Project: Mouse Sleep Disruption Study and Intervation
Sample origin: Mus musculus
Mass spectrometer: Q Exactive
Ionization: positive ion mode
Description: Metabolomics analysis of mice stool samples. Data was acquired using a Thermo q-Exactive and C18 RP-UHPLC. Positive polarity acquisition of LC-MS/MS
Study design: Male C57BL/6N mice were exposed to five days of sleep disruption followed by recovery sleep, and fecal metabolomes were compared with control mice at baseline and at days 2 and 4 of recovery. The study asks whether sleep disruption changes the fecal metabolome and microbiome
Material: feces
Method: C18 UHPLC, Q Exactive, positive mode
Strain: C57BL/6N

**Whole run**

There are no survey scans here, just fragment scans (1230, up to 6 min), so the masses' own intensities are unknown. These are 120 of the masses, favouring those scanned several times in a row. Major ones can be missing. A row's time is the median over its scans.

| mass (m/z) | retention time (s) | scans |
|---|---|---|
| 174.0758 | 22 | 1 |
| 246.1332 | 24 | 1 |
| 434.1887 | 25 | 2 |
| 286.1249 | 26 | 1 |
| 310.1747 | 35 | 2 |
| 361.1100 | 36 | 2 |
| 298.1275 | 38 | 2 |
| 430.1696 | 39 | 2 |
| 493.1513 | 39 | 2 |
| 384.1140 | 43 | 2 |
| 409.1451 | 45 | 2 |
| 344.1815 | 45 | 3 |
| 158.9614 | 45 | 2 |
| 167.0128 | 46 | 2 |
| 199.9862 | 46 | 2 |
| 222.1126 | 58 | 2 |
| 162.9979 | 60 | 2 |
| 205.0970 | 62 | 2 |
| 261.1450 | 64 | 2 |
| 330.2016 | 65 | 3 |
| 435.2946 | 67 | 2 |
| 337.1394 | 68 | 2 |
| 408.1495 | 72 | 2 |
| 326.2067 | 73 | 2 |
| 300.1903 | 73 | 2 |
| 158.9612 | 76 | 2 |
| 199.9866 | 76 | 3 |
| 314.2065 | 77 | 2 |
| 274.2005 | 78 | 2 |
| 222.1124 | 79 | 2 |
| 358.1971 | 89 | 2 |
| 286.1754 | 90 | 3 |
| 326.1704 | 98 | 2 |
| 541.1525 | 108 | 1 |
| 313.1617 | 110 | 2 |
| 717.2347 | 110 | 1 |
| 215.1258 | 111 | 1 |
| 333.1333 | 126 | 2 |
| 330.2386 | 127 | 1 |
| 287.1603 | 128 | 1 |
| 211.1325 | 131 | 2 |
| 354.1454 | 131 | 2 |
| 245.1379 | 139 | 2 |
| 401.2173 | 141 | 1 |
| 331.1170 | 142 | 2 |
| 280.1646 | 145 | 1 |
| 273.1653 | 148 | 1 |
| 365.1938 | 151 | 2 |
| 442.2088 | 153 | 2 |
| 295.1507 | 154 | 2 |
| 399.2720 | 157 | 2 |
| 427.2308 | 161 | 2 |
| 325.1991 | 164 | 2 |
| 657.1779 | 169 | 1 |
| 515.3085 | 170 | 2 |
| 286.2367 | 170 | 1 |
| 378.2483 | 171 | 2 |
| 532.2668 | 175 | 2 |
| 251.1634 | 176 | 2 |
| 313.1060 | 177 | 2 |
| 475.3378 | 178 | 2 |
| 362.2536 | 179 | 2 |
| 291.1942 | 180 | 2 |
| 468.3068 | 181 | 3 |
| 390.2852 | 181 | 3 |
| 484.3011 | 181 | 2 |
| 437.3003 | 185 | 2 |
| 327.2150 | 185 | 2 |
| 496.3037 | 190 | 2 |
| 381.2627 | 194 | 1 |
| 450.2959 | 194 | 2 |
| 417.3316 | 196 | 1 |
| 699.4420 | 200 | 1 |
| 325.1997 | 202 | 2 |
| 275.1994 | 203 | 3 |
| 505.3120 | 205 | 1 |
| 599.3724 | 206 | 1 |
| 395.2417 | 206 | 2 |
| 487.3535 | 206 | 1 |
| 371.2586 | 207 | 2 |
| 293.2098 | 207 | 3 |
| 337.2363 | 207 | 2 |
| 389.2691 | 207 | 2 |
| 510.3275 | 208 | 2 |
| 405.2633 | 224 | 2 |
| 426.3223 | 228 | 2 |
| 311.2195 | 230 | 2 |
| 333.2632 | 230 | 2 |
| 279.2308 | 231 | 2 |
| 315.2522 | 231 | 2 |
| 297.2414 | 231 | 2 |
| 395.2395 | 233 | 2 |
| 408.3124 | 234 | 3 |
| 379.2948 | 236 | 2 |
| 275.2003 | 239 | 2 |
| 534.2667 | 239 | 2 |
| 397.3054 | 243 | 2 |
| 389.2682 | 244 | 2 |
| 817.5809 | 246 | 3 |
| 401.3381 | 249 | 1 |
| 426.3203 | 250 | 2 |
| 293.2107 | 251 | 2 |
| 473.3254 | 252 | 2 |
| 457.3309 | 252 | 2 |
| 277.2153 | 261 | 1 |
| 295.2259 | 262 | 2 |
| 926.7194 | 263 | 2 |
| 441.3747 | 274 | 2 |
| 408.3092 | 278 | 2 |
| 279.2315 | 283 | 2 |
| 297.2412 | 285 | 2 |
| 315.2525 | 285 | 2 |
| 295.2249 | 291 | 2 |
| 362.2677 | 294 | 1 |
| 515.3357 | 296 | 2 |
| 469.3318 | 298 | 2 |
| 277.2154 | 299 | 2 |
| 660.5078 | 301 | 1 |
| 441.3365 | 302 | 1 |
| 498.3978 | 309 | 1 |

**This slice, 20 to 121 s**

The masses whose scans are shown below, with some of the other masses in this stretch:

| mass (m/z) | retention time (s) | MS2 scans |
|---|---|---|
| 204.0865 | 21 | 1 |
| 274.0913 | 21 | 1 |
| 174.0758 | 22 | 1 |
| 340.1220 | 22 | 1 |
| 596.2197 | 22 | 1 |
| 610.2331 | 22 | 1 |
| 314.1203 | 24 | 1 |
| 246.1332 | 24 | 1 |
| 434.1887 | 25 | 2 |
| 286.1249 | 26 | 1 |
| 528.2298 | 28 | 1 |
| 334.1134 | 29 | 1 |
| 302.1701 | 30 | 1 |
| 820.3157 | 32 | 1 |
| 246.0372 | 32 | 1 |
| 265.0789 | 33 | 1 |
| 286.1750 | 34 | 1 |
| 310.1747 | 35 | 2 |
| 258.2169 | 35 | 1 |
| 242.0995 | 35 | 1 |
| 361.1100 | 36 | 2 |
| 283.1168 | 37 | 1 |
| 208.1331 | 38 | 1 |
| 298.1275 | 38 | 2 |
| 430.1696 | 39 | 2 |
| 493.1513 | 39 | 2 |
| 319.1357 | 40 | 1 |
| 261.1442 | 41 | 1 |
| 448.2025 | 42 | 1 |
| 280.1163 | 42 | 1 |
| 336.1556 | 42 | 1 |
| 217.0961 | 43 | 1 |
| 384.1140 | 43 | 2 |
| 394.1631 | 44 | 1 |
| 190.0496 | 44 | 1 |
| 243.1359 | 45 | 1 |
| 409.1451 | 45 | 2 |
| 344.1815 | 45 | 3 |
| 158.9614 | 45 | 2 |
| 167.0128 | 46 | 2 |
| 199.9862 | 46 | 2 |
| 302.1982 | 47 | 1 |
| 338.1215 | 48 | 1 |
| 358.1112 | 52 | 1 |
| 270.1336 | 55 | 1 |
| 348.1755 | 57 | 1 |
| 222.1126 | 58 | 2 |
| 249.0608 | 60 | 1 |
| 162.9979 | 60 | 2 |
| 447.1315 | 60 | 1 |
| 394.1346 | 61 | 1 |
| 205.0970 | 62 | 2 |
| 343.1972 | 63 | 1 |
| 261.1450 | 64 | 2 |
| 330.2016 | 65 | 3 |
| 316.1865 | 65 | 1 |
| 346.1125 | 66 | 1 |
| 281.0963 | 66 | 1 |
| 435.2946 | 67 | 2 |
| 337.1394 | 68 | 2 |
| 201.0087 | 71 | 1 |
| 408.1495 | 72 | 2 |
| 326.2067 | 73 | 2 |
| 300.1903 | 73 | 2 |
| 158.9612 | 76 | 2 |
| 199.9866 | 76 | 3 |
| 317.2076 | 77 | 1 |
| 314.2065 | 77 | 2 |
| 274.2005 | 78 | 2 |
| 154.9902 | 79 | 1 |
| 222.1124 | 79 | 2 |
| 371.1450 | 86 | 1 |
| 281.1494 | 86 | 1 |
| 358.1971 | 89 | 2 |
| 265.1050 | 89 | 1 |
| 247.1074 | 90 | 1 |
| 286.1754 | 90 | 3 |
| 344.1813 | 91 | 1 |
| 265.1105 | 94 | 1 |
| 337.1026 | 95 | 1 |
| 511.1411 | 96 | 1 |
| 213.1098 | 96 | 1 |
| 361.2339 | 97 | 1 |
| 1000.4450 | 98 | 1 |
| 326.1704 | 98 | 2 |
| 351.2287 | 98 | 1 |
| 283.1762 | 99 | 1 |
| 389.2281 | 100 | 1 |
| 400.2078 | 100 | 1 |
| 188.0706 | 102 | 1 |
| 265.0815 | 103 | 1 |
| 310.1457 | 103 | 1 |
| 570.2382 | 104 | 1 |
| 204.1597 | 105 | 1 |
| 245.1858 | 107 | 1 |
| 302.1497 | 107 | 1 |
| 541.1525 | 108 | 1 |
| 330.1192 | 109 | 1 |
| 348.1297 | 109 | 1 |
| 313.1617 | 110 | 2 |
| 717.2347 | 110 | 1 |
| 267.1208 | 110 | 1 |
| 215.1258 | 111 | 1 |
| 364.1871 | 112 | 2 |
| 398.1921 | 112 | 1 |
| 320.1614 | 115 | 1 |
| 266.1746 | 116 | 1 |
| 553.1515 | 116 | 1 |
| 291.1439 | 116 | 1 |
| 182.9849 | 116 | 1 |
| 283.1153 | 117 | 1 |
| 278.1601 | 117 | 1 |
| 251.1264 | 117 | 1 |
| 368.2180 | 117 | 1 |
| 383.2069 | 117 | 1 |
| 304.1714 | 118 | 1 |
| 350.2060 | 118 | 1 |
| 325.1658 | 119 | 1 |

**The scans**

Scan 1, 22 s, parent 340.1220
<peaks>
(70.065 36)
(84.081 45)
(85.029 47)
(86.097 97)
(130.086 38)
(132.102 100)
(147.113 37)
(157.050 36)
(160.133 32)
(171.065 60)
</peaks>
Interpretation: Ion formula probably C12H22NO10+. A better scan would help confirm this. (p = 0.74).
Annotated peaks:
m/z 85.029 C4H5O2+
m/z 157.050 C7H9O4+ (loss of C5H13NO6)
m/z 160.133 C8H18NO2+ (loss of C4H4O8)
m/z 171.065 C8H11O4+ (loss of C4H11NO6)

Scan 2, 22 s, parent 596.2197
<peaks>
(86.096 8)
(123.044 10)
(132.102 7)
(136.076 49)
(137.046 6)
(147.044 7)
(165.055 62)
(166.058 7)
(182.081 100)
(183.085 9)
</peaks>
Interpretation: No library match. No formula scored well. By mass alone: 136.076 C8H10NO+, 123.044 C7H7O2+, 86.096 C5H12N+. Often a marker: 136.076 (tyrosine immonium); isomers are possible.

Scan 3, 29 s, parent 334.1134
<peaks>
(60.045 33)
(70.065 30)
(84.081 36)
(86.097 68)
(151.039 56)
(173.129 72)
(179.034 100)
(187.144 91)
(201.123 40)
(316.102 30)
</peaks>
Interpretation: Ion formula probably C13H20NO9+. (p = 0.70).
Possible structures (probability):
11% 5-N-Acetyl-9-O-acetyl-2-deoxy-2,3-didehydro-neuraminic acid, CC(=O)NC1C(O)C=C(C(=O)O)OC1C(O)C(O)COC(C)=O as [M+H]+
6% CC(=O)N(C(C)=O)C1C(O)C=C(C(=O)O)OC1C(O)C(O)CO as [M+H]+
4% CC(=O)NC1C(O)CC2(O)OC1C(C(O)COC(C)=O)OC2=O as [M+H]+
4% N-Acetyl-9-O-acetylneuraminic acid, CC(=O)NC1C(O)CC(O)(C(=O)O)OC1C(O)C(O)COC(C)=O as [M+H-H2O]+
75% something else
Annotated peaks:
m/z 60.045 C2H6NO+
m/z 70.065 C4H8N+
m/z 84.081 C5H10N+
m/z 86.097 C5H12N+
m/z 151.039 C8H7O3+ (loss of C5H13NO6)
m/z 179.034 C9H7O4+
m/z 316.102 C13H18NO8+ (loss of H2O)

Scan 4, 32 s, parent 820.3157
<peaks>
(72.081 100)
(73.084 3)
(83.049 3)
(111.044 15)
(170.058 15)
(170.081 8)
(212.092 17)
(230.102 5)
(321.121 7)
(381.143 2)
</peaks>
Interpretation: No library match. No formula scored well. By mass alone: 111.044 C6H7O2+, 72.081 C4H10N+.

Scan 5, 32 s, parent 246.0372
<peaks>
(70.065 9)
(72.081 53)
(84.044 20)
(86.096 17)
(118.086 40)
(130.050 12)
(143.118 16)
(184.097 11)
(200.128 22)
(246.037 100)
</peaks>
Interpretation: Composition C10H9NNaO5+; not identified further. Another ion of the same compound would help confirm this. Much of the strong signal is not assigned to this ion.

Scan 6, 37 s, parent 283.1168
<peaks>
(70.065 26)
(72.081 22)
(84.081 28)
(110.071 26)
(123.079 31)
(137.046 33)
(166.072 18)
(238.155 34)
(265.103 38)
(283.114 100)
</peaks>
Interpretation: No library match. No formula scored well. By mass alone: 84.081 C5H10N+, 72.081 C4H10N+, 70.065 C4H8N+. Often a marker: 84.081 (lysine or pipecolate immonium), 70.065 (proline immonium); isomers are possible.

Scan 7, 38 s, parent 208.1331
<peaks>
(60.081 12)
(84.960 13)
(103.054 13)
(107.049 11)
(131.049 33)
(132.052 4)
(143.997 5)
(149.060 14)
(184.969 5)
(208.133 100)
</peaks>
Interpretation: Likely Phenylalanine betaine, C[N+](C)(C)C(Cc1ccccc1)C(=O)[O-] (C12H18NO2, [M]+). (p = 0.79).
Possible structures for C12H17NO2 [M]+ (probability):
79% Phenylalanine betaine, C[N+](C)(C)C(Cc1ccccc1)C(=O)[O-]
21% something else
Annotated peaks:
m/z 60.081 C3H10N+ protonated trimethylamine
m/z 103.054 C8H7+ (loss of C4H11NO2)
m/z 107.049 C7H7O+ (loss of C5H11NO)
m/z 131.049 C9H7O+
m/z 149.060 C9H9O2+ (loss of C3H9N)
m/z 208.133 C12H18NO2+ (precursor)

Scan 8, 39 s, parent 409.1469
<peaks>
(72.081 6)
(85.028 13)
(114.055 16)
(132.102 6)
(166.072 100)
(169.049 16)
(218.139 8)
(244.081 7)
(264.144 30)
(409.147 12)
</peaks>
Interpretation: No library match. No formula scored well. By mass alone: 114.055 C5H8NO2+, 85.028 C4H5O2+, 72.081 C4H10N+.

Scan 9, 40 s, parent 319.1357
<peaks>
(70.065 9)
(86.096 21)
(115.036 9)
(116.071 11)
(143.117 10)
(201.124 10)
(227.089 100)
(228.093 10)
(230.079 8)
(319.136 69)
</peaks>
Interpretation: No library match. No formula scored well. By mass alone: 116.071 C5H10NO2+, 86.096 C5H12N+, 70.065 C4H8N+. Often a marker: 86.096 (leucine or isoleucine immonium); isomers are possible.

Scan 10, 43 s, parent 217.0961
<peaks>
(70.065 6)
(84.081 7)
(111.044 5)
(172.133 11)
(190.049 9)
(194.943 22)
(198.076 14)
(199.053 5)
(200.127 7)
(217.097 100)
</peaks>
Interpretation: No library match. No formula scored well. By mass alone: 84.081 C5H10N+, 70.065 C4H8N+. Often a marker: 84.081 (lysine or pipecolate immonium), 70.065 (proline immonium); isomers are possible.

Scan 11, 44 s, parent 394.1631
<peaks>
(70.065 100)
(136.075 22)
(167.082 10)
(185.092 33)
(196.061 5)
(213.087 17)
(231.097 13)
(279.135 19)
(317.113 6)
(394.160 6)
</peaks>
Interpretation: Tentatively Asp-Pro-Tyr, NC(CC(=O)O)C(=O)N1CCCC1C(=O)NC(Cc1ccc(O)cc1)C(=O)O or a related isomer (C18H23N3O7, [M+H]+). (p = 0.52).
Possible structures for C18H23N3O7 [M+H]+ (probability):
38% Asp-Pro-Tyr, NC(CC(=O)O)C(=O)N1CCCC1C(=O)NC(Cc1ccc(O)cc1)C(=O)O
3% Asp-Tyr-Pro, NC(CC(=O)O)C(=O)NC(Cc1ccc(O)cc1)C(=O)N1CCCC1C(=O)O
59% something else
Annotated peaks:
m/z 70.065 C4H8N+
m/z 136.075 C8H10NO+
m/z 167.082 C8H11N2O2+
m/z 185.092 C8H13N2O3+
m/z 196.061 C9H10NO4+ (loss of C9H14N2O3)
m/z 213.087 C9H13N2O4+ (loss of C9H11NO3)
m/z 231.097 C9H15N2O5+ (loss of C9H9NO2)
m/z 279.135 C14H19N2O4+ (loss of C4H5NO3)
m/z 317.113 C16H17N2O5+ (loss of C2H7NO2)
m/z 394.160 C18H24N3O7+ (precursor)

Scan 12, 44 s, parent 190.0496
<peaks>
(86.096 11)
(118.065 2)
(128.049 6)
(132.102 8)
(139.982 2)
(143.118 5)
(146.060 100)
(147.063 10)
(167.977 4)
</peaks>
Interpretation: C10H8NO3+; most likely C10H7NO3 as [M+H]+. No structure assigned. (p = 0.87).
Annotated peaks:
m/z 128.049 C9H6N+ (loss of CH2O3)
m/z 146.060 C9H8NO+ (loss of CO2)

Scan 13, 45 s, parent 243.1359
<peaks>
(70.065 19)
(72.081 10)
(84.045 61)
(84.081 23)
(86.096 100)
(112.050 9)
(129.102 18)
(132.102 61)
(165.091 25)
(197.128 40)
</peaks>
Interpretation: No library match. No formula scored well. By mass alone: 86.096 C5H12N+, 84.081 C5H10N+, 84.045 C4H6NO+, 72.081 C4H10N+, 70.065 C4H8N+. Often a marker: 86.096 (leucine or isoleucine immonium), 84.081 (lysine or pipecolate immonium), 84.045 (glutamate or glutamine fragment); isomers are possible.

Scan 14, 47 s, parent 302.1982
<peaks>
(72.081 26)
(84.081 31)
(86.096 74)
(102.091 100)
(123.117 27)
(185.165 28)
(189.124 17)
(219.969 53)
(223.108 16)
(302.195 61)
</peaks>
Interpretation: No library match. No formula scored well. By mass alone: 123.117 C9H15+, 86.096 C5H12N+, 84.081 C5H10N+, 72.081 C4H10N+. Often a marker: 86.096 (leucine or isoleucine immonium), 84.081 (lysine or pipecolate immonium); isomers are possible.

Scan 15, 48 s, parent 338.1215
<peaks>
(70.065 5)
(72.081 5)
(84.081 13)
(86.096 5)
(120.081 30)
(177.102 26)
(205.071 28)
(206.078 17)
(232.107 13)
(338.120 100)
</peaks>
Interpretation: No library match. No formula scored well. By mass alone: 120.081 C8H10N+, 86.096 C5H12N+, 84.081 C5H10N+, 72.081 C4H10N+, 70.065 C4H8N+. Often a marker: 120.081 (phenylalanine immonium), 86.096 (leucine or isoleucine immonium), 84.081 (lysine or pipecolate immonium); isomers are possible.

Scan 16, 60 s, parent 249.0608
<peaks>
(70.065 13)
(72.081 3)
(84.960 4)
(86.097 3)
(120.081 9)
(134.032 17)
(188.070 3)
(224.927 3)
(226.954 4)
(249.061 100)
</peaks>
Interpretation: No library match. No formula scored well. By mass alone: 70.065 C4H8N+. Often a marker: 70.065 (proline immonium); isomers are possible.

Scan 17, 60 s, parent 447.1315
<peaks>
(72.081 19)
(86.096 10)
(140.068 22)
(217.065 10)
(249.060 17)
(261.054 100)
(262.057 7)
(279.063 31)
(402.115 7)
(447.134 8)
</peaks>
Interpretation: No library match. No formula scored well. By mass alone: 86.096 C5H12N+, 72.081 C4H10N+.

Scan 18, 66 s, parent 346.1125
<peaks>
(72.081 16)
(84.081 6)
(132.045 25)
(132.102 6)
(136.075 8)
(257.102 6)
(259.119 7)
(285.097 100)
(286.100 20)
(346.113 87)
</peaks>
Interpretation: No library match. No formula scored well. By mass alone: 132.102 C6H14NO2+, 84.081 C5H10N+, 72.081 C4H10N+.

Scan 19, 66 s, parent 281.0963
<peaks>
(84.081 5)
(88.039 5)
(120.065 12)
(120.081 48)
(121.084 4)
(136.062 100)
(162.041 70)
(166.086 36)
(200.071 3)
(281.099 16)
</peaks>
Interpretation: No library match. No formula scored well. By mass alone: 120.081 C8H10N+, 120.065 C4H10NO3+, 84.081 C5H10N+. Often a marker: 120.081 (phenylalanine immonium); isomers are possible.

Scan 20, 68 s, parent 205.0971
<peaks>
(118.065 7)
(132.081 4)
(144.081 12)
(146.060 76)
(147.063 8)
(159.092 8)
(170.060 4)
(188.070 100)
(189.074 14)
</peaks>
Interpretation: [M+H]+, C11H12N2O2, NC(Cc1c[nH]c2ccccc12)C(=O)O, Tryptophan [level 2] Could also be O=C(O)CNCc1c[nH]c2ccccc12.
Annotated peaks:
m/z 118.065 C8H8N+ (loss of C3H5NO2)
m/z 132.081 C9H10N+ (loss of C2H3NO2)
m/z 144.081 C10H10N+ (loss of CH3NO2)
m/z 146.060 C9H8NO+ (loss of C2H5NO)
m/z 159.092 C10H11N2+ (loss of CH2O2)
m/z 170.060 C11H8NO+ (loss of H2O + NH3)
m/z 188.070 C11H10NO2+ (loss of NH3)

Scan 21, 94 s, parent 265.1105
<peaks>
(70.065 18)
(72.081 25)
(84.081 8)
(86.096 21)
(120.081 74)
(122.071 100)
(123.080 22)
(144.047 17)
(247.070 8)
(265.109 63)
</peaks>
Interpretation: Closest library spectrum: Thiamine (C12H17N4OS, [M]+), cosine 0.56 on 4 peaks; too weak to name it. No formula scored well. By mass alone: 122.071 C6H8N3+, 120.081 C8H10N+, 86.096 C5H12N+, 84.081 C5H10N+, 72.081 C4H10N+, 70.065 C4H8N+. Often a marker: 120.081 (phenylalanine immonium), 86.096 (leucine or isoleucine immonium), 70.065 (proline immonium); isomers are possible.

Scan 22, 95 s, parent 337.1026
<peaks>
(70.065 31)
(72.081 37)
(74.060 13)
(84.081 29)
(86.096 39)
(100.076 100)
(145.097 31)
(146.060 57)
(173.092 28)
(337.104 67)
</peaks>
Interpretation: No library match. No formula scored well. By mass alone: 86.096 C5H12N+, 84.081 C5H10N+, 74.060 C3H8NO+, 72.081 C4H10N+, 70.065 C4H8N+. Often a marker: 86.096 (leucine or isoleucine immonium), 84.081 (lysine or pipecolate immonium), 70.065 (proline immonium); isomers are possible.

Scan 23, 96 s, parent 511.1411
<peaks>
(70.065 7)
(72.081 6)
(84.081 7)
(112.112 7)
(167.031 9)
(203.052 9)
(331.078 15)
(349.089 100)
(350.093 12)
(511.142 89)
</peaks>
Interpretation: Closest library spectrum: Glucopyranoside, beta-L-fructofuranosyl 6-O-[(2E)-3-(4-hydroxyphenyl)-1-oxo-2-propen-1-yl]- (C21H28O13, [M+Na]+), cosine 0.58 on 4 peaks; too weak to name it. No formula scored well. Neutral losses: C6H10O5 to 349.089, C6H12O6 to 331.078. By mass alone: 112.112 C7H14N+, 84.081 C5H10N+, 72.081 C4H10N+, 70.065 C4H8N+.

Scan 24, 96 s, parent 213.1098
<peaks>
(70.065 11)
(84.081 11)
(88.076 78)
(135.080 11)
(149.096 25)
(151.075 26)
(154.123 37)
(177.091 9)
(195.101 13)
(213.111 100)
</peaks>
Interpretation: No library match. No formula scored well. By mass alone: 88.076 C4H10NO+, 84.081 C5H10N+, 70.065 C4H8N+.

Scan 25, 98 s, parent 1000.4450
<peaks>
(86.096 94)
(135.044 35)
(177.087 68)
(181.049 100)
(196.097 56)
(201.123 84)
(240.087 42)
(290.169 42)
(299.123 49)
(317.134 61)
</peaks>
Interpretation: C38H70N11O16S2+; most likely C19H33N5O8S as [2M+NH4]+. No structure assigned. Another ion of the same compound would help confirm this. (p = 0.73).
Annotated peaks:
m/z 86.096 C5H12N+
m/z 177.087 C6H13N2O4+
m/z 201.123 C9H17N2O3+

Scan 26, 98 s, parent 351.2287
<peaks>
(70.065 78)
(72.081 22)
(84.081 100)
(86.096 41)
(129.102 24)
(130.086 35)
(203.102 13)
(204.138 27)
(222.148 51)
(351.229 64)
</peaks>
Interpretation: C19H31N2O4+; most likely C19H30N2O4 as [M+H]+. No structure assigned. (p = 0.73).
Annotated peaks:
m/z 70.065 C4H8N+
m/z 72.081 C4H10N+
m/z 84.081 C5H10N+
m/z 86.096 C5H12N+
m/z 129.102 C6H13N2O+
m/z 130.086 C6H12NO2+
m/z 203.102 C8H15N2O4+ (loss of C11H16)
m/z 204.138 C13H18NO+ (loss of C6H13NO3)
m/z 222.148 C13H20NO2+ (loss of C6H11NO2)
m/z 351.229 C19H31N2O4+ (precursor)

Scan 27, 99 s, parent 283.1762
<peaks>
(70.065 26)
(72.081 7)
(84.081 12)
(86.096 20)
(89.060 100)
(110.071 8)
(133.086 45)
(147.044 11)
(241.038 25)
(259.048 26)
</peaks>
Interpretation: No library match. Formula candidates: C13H23N4O3+, score 0.26. By mass alone: 89.060 C4H9O2+, 86.096 C5H12N+, 84.081 C5H10N+, 72.081 C4H10N+, 70.065 C4H8N+. Often a marker: 89.060 (polyethylene glycol unit), 86.096 (leucine or isoleucine immonium), 70.065 (proline immonium); isomers are possible.

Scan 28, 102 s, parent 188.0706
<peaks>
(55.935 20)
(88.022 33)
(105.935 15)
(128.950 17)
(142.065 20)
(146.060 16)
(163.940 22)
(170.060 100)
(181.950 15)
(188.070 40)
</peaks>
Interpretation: Composition C11H10NO2+; not identified further. May be an in-source fragment.

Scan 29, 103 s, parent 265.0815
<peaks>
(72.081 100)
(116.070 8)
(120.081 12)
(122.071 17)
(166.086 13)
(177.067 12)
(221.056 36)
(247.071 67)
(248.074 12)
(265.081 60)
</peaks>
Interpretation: Ion formula probably C12H13N2O5+.

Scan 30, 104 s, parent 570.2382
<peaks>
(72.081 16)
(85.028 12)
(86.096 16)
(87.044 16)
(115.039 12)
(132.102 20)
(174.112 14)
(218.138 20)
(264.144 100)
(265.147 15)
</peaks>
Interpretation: C23H40NO15+; most likely C23H39NO15 as [M+H]+. No structure assigned. (p = 0.84).
Annotated peaks:
m/z 72.081 C4H10N+
m/z 85.028 C4H5O2+
m/z 86.096 C5H12N+
m/z 87.044 C4H7O2+
m/z 115.039 C5H7O3+
m/z 132.102 C6H14NO2+
m/z 174.112 C8H16NO3+
m/z 218.138 C10H20NO4+
m/z 264.144 C11H22NO6+

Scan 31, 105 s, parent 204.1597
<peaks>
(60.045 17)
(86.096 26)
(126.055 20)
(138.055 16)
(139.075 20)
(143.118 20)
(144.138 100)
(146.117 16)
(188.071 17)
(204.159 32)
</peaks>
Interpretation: C10H22NO3+; most likely C10H21NO3 as [M+H]+. No structure assigned. (p = 0.84).
Annotated peaks:
m/z 60.045 C2H6NO+ (loss of C8H16O2)
m/z 86.096 C5H12N+ (loss of C5H10O3)
m/z 144.138 C8H18NO+ (loss of C2H4O2)
m/z 146.117 C7H16NO2+ (loss of C3H6O)
m/z 204.159 C10H22NO3+ (precursor)

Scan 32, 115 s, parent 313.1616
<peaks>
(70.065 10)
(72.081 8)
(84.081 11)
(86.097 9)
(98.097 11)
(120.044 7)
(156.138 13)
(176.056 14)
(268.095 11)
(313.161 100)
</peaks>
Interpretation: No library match. No formula scored well. By mass alone: 156.138 C9H18NO+, 98.097 C6H12N+, 86.097 C5H12N+, 84.081 C5H10N+, 72.081 C4H10N+, 70.065 C4H8N+. Often a marker: 86.097 (leucine or isoleucine immonium), 84.081 (lysine or pipecolate immonium), 70.065 (proline immonium); isomers are possible.

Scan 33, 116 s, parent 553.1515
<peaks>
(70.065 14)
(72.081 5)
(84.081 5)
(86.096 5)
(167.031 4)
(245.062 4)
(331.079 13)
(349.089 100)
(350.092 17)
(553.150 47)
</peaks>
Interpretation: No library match. No formula scored well. By mass alone: 84.081 C5H10N+, 70.065 C4H8N+.

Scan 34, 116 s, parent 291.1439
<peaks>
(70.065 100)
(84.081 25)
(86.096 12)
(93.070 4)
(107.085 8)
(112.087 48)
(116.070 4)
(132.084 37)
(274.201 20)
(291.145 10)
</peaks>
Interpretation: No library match. No formula scored well. By mass alone: 107.085 C8H11+, 86.096 C5H12N+, 84.081 C5H10N+, 70.065 C4H8N+. Often a marker: 84.081 (lysine or pipecolate immonium), 70.065 (proline immonium); isomers are possible.

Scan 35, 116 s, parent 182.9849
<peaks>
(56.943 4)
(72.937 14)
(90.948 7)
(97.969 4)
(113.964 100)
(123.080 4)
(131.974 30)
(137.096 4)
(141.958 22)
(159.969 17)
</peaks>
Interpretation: Likely inorganic or metal-containing ion. (p = 0.80)

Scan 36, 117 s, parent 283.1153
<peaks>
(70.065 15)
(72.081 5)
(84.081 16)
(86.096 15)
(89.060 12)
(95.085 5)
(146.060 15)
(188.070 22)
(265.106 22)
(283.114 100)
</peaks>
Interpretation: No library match. No formula scored well. Neutral losses: H2O to 265.106. By mass alone: 95.085 C7H11+, 89.060 C4H9O2+, 86.096 C5H12N+, 84.081 C5H10N+, 72.081 C4H10N+, 70.065 C4H8N+. Often a marker: 89.060 (polyethylene glycol unit), 86.096 (leucine or isoleucine immonium), 84.081 (lysine or pipecolate immonium); isomers are possible.

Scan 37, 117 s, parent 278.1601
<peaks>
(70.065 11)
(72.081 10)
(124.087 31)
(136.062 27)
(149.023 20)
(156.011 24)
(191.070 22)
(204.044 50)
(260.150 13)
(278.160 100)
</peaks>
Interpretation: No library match. No formula scored well. Neutral losses: H2O to 260.150. By mass alone: 72.081 C4H10N+, 70.065 C4H8N+. Often a marker: 70.065 (proline immonium); isomers are possible.

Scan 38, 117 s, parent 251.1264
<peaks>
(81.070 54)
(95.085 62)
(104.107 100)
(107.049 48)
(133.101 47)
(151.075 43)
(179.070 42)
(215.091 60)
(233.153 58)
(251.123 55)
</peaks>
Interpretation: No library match. No formula scored well. By mass alone: 133.101 C10H13+, 107.049 C7H7O+, 104.107 C5H14NO+, 95.085 C7H11+, 81.070 C6H9+. Often a marker: 104.107 (choline); isomers are possible.

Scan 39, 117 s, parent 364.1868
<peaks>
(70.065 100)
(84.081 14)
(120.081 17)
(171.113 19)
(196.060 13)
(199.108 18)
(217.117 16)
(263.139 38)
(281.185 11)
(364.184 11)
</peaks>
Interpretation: [M+H]+ of C18H25N3O5; probably Thr-Pro-Phe, CC(O)C(N)C(=O)N1CCCC1C(=O)NC(Cc1ccccc1)C(=O)O or a near isomer. (p = 0.72).
Annotated peaks:
m/z 70.065 C4H8N+
m/z 84.081 C5H10N+
m/z 120.081 C8H10N+
m/z 171.113 C8H15N2O2+ (loss of C10H11NO3)
m/z 196.060 C9H10NO4+ (loss of C9H16N2O)
m/z 199.108 C9H15N2O3+ (loss of C9H11NO2)
m/z 263.139 C14H19N2O3+ (loss of C4H7NO2)
m/z 281.185 C15H25N2O3+ (loss of C3HNO2)
m/z 364.184 C18H26N3O5+ (precursor)

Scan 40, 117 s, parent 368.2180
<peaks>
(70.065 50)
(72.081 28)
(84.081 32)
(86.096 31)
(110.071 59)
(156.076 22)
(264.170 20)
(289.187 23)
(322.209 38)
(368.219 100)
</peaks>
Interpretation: Ion formula probably C18H30N3O5+. Another ion of the same compound would help confirm this. (p = 0.76).
Annotated peaks:
m/z 70.065 C4H8N+
m/z 72.081 C4H10N+
m/z 84.081 C5H10N+
m/z 86.096 C5H12N+
m/z 110.071 C5H8N3+
m/z 156.076 C6H10N3O2+
m/z 264.170 C14H22N3O2+ (loss of C4H8O3)
m/z 368.219 C18H30N3O5+ (precursor)

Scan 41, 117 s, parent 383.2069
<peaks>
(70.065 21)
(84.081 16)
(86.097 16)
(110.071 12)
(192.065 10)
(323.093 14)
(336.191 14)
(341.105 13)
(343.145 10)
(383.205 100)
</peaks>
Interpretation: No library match. No formula scored well. By mass alone: 86.097 C5H12N+, 84.081 C5H10N+, 70.065 C4H8N+. Often a marker: 86.097 (leucine or isoleucine immonium), 84.081 (lysine or pipecolate immonium), 70.065 (proline immonium); isomers are possible.

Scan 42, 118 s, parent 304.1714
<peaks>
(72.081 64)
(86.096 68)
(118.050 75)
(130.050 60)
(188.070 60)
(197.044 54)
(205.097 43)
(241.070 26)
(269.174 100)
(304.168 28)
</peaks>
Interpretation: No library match. No formula scored well. By mass alone: 86.096 C5H12N+, 72.081 C4H10N+. Often a marker: 86.096 (leucine or isoleucine immonium); isomers are possible.

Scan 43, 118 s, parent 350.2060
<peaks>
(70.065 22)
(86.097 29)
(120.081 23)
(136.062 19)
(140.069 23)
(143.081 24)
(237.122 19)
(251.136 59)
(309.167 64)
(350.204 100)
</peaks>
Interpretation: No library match. No formula scored well. By mass alone: 143.081 C6H11N2O2+, 120.081 C8H10N+, 86.097 C5H12N+, 70.065 C4H8N+. Often a marker: 120.081 (phenylalanine immonium), 86.097 (leucine or isoleucine immonium), 70.065 (proline immonium); isomers are possible.

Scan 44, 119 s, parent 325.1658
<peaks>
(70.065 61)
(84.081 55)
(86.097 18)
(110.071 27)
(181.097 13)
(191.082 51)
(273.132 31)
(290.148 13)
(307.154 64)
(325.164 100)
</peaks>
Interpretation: Ion formula probably C18H21N4O2+. (p = 0.57).
Annotated peaks:
m/z 70.065 C4H8N+
m/z 84.081 C5H10N+
m/z 86.097 C5H12N+
m/z 110.071 C5H8N3+
m/z 181.097 C9H13N2O2+ (loss of C9H8N2)
m/z 191.082 C10H11N2O2+ (loss of C8H10N2)
m/z 307.154 C18H19N4O+ (loss of H2O)
m/z 325.164 C18H21N4O2+ (precursor)

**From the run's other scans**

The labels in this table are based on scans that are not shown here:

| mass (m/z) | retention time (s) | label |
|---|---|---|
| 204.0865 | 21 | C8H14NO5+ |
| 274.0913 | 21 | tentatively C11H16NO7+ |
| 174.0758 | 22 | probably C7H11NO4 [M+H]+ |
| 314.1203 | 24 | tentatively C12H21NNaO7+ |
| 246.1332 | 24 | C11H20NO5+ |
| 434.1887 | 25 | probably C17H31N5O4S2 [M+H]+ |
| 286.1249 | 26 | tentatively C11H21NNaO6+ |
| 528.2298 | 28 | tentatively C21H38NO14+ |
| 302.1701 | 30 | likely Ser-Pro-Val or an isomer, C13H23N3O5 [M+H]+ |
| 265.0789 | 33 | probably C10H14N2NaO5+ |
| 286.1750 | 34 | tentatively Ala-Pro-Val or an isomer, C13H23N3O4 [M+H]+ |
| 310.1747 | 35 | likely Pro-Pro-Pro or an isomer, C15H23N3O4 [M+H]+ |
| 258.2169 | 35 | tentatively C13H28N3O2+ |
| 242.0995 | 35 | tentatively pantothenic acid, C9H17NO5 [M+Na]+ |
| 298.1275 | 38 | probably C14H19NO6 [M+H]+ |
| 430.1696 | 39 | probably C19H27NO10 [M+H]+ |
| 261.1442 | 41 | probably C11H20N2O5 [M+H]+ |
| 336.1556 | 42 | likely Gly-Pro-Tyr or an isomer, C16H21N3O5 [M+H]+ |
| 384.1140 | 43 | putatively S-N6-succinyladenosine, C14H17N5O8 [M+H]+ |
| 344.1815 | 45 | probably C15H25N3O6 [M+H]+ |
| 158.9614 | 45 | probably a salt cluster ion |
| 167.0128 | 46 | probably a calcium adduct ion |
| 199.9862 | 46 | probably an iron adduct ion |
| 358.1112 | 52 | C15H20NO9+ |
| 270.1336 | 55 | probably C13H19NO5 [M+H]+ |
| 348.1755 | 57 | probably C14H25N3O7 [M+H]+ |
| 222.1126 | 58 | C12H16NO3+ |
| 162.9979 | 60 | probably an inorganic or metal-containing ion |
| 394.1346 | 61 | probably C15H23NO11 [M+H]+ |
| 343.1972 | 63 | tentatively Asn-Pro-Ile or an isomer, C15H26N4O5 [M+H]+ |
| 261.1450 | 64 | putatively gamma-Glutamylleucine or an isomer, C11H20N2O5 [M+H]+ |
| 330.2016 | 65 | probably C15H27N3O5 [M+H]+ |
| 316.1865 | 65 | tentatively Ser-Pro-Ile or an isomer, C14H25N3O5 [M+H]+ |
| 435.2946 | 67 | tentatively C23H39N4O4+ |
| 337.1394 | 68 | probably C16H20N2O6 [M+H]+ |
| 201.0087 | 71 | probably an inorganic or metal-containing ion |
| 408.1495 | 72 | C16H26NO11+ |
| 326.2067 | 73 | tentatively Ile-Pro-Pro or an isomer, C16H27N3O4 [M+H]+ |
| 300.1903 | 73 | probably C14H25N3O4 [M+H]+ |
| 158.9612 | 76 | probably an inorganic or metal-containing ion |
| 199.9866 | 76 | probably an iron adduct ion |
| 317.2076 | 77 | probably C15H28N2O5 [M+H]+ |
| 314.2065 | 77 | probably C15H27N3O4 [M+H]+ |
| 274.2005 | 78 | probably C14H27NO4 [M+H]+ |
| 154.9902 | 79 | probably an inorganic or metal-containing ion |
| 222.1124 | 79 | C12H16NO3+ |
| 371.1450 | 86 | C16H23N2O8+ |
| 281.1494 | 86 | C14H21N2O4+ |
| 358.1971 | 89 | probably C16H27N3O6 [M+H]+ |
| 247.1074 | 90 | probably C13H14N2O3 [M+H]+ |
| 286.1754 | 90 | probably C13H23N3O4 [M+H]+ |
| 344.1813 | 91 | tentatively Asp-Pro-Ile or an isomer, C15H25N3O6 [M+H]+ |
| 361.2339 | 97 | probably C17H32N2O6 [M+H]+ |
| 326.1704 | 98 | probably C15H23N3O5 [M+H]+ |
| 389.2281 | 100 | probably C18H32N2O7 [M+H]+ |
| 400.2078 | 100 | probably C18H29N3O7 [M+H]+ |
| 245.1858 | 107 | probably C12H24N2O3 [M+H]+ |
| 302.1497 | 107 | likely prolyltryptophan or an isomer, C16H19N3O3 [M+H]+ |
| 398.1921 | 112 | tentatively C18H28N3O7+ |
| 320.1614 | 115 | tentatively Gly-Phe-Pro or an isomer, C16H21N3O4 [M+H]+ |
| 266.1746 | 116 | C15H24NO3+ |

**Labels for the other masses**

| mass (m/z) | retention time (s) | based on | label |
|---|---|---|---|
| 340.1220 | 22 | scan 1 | tentatively C12H22NO10+ |
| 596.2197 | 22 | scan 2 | unknown |
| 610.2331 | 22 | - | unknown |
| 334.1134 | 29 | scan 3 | tentatively C13H20NO9+ |
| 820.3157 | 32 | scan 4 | unknown |
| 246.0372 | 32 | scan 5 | probably C10H9NNaO5+ (the spectrum may be mixed) |
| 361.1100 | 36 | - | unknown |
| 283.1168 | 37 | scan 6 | unknown |
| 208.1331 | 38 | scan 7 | likely Phenylalanine betaine, C12H18NO2 [M]+ |
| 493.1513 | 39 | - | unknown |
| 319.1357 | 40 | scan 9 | unknown |
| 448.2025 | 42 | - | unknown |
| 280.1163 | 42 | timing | probably [M+H-H2O]+ of the molecule that gives 298.1275 (C14H19NO6) |
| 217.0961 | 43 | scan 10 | unknown |
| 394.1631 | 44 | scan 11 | tentatively Asp-Pro-Tyr or an isomer, C18H23N3O7 [M+H]+ |
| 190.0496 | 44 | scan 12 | probably C10H7NO3 [M+H]+ |
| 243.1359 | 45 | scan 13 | unknown |
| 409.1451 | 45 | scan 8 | unknown |
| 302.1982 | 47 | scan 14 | unknown |
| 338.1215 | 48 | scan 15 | unknown |
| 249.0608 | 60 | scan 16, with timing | probably [M+2Na-H]+ of the molecule that gives 205.0970 (putatively Tryptophan or an isomer) |
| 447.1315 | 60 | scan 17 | unknown |
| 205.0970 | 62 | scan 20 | putatively Tryptophan or an isomer, C11H12N2O2 [M+H]+ |
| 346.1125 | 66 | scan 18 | unknown |
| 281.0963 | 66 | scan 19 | unknown |
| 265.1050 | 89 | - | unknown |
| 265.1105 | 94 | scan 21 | unknown |
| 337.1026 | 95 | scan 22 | unknown |
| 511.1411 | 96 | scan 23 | unknown |
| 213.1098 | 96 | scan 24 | unknown |
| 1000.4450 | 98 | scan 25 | probably C19H33N5O8S [2M+NH4]+ |
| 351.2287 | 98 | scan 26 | probably C19H30N2O4 [M+H]+ |
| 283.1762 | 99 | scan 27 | unknown |
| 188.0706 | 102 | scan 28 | probably C11H10NO2+ |
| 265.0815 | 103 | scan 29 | tentatively C12H13N2O5+ |
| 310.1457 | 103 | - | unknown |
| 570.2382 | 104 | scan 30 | probably C23H39NO15 [M+H]+ |
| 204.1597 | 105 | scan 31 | probably C10H21NO3 [M+H]+ |
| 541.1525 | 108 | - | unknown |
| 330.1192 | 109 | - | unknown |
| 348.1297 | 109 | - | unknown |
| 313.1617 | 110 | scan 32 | unknown |
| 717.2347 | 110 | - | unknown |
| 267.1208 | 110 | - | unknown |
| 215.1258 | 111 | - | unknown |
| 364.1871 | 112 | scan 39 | likely Thr-Pro-Phe or an isomer, C18H25N3O5 [M+H]+ |
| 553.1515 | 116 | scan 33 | unknown |
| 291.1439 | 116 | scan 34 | unknown |
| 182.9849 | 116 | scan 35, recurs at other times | probably an inorganic or metal-containing ion (perhaps background, or a peak's tail) |
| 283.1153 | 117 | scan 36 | unknown |
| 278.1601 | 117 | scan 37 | unknown |
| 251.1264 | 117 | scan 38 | unknown |
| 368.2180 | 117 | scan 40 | tentatively C18H30N3O5+ |
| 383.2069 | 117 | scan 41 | unknown |
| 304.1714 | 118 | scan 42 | unknown |
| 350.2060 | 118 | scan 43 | unknown |
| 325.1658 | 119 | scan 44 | tentatively C18H21N4O2+ |

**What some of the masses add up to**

- At 38 s, 2 masses probably come from one molecule, C14H19NO6: 298.1275 [M+H]+ and 280.1163 [M+H-H2O]+.
- At 62 s, 2 masses probably come from one molecule, putatively Tryptophan or an isomer (C11H12N2O2): 205.0970 [M+H]+ and 249.0608 [M+2Na-H]+.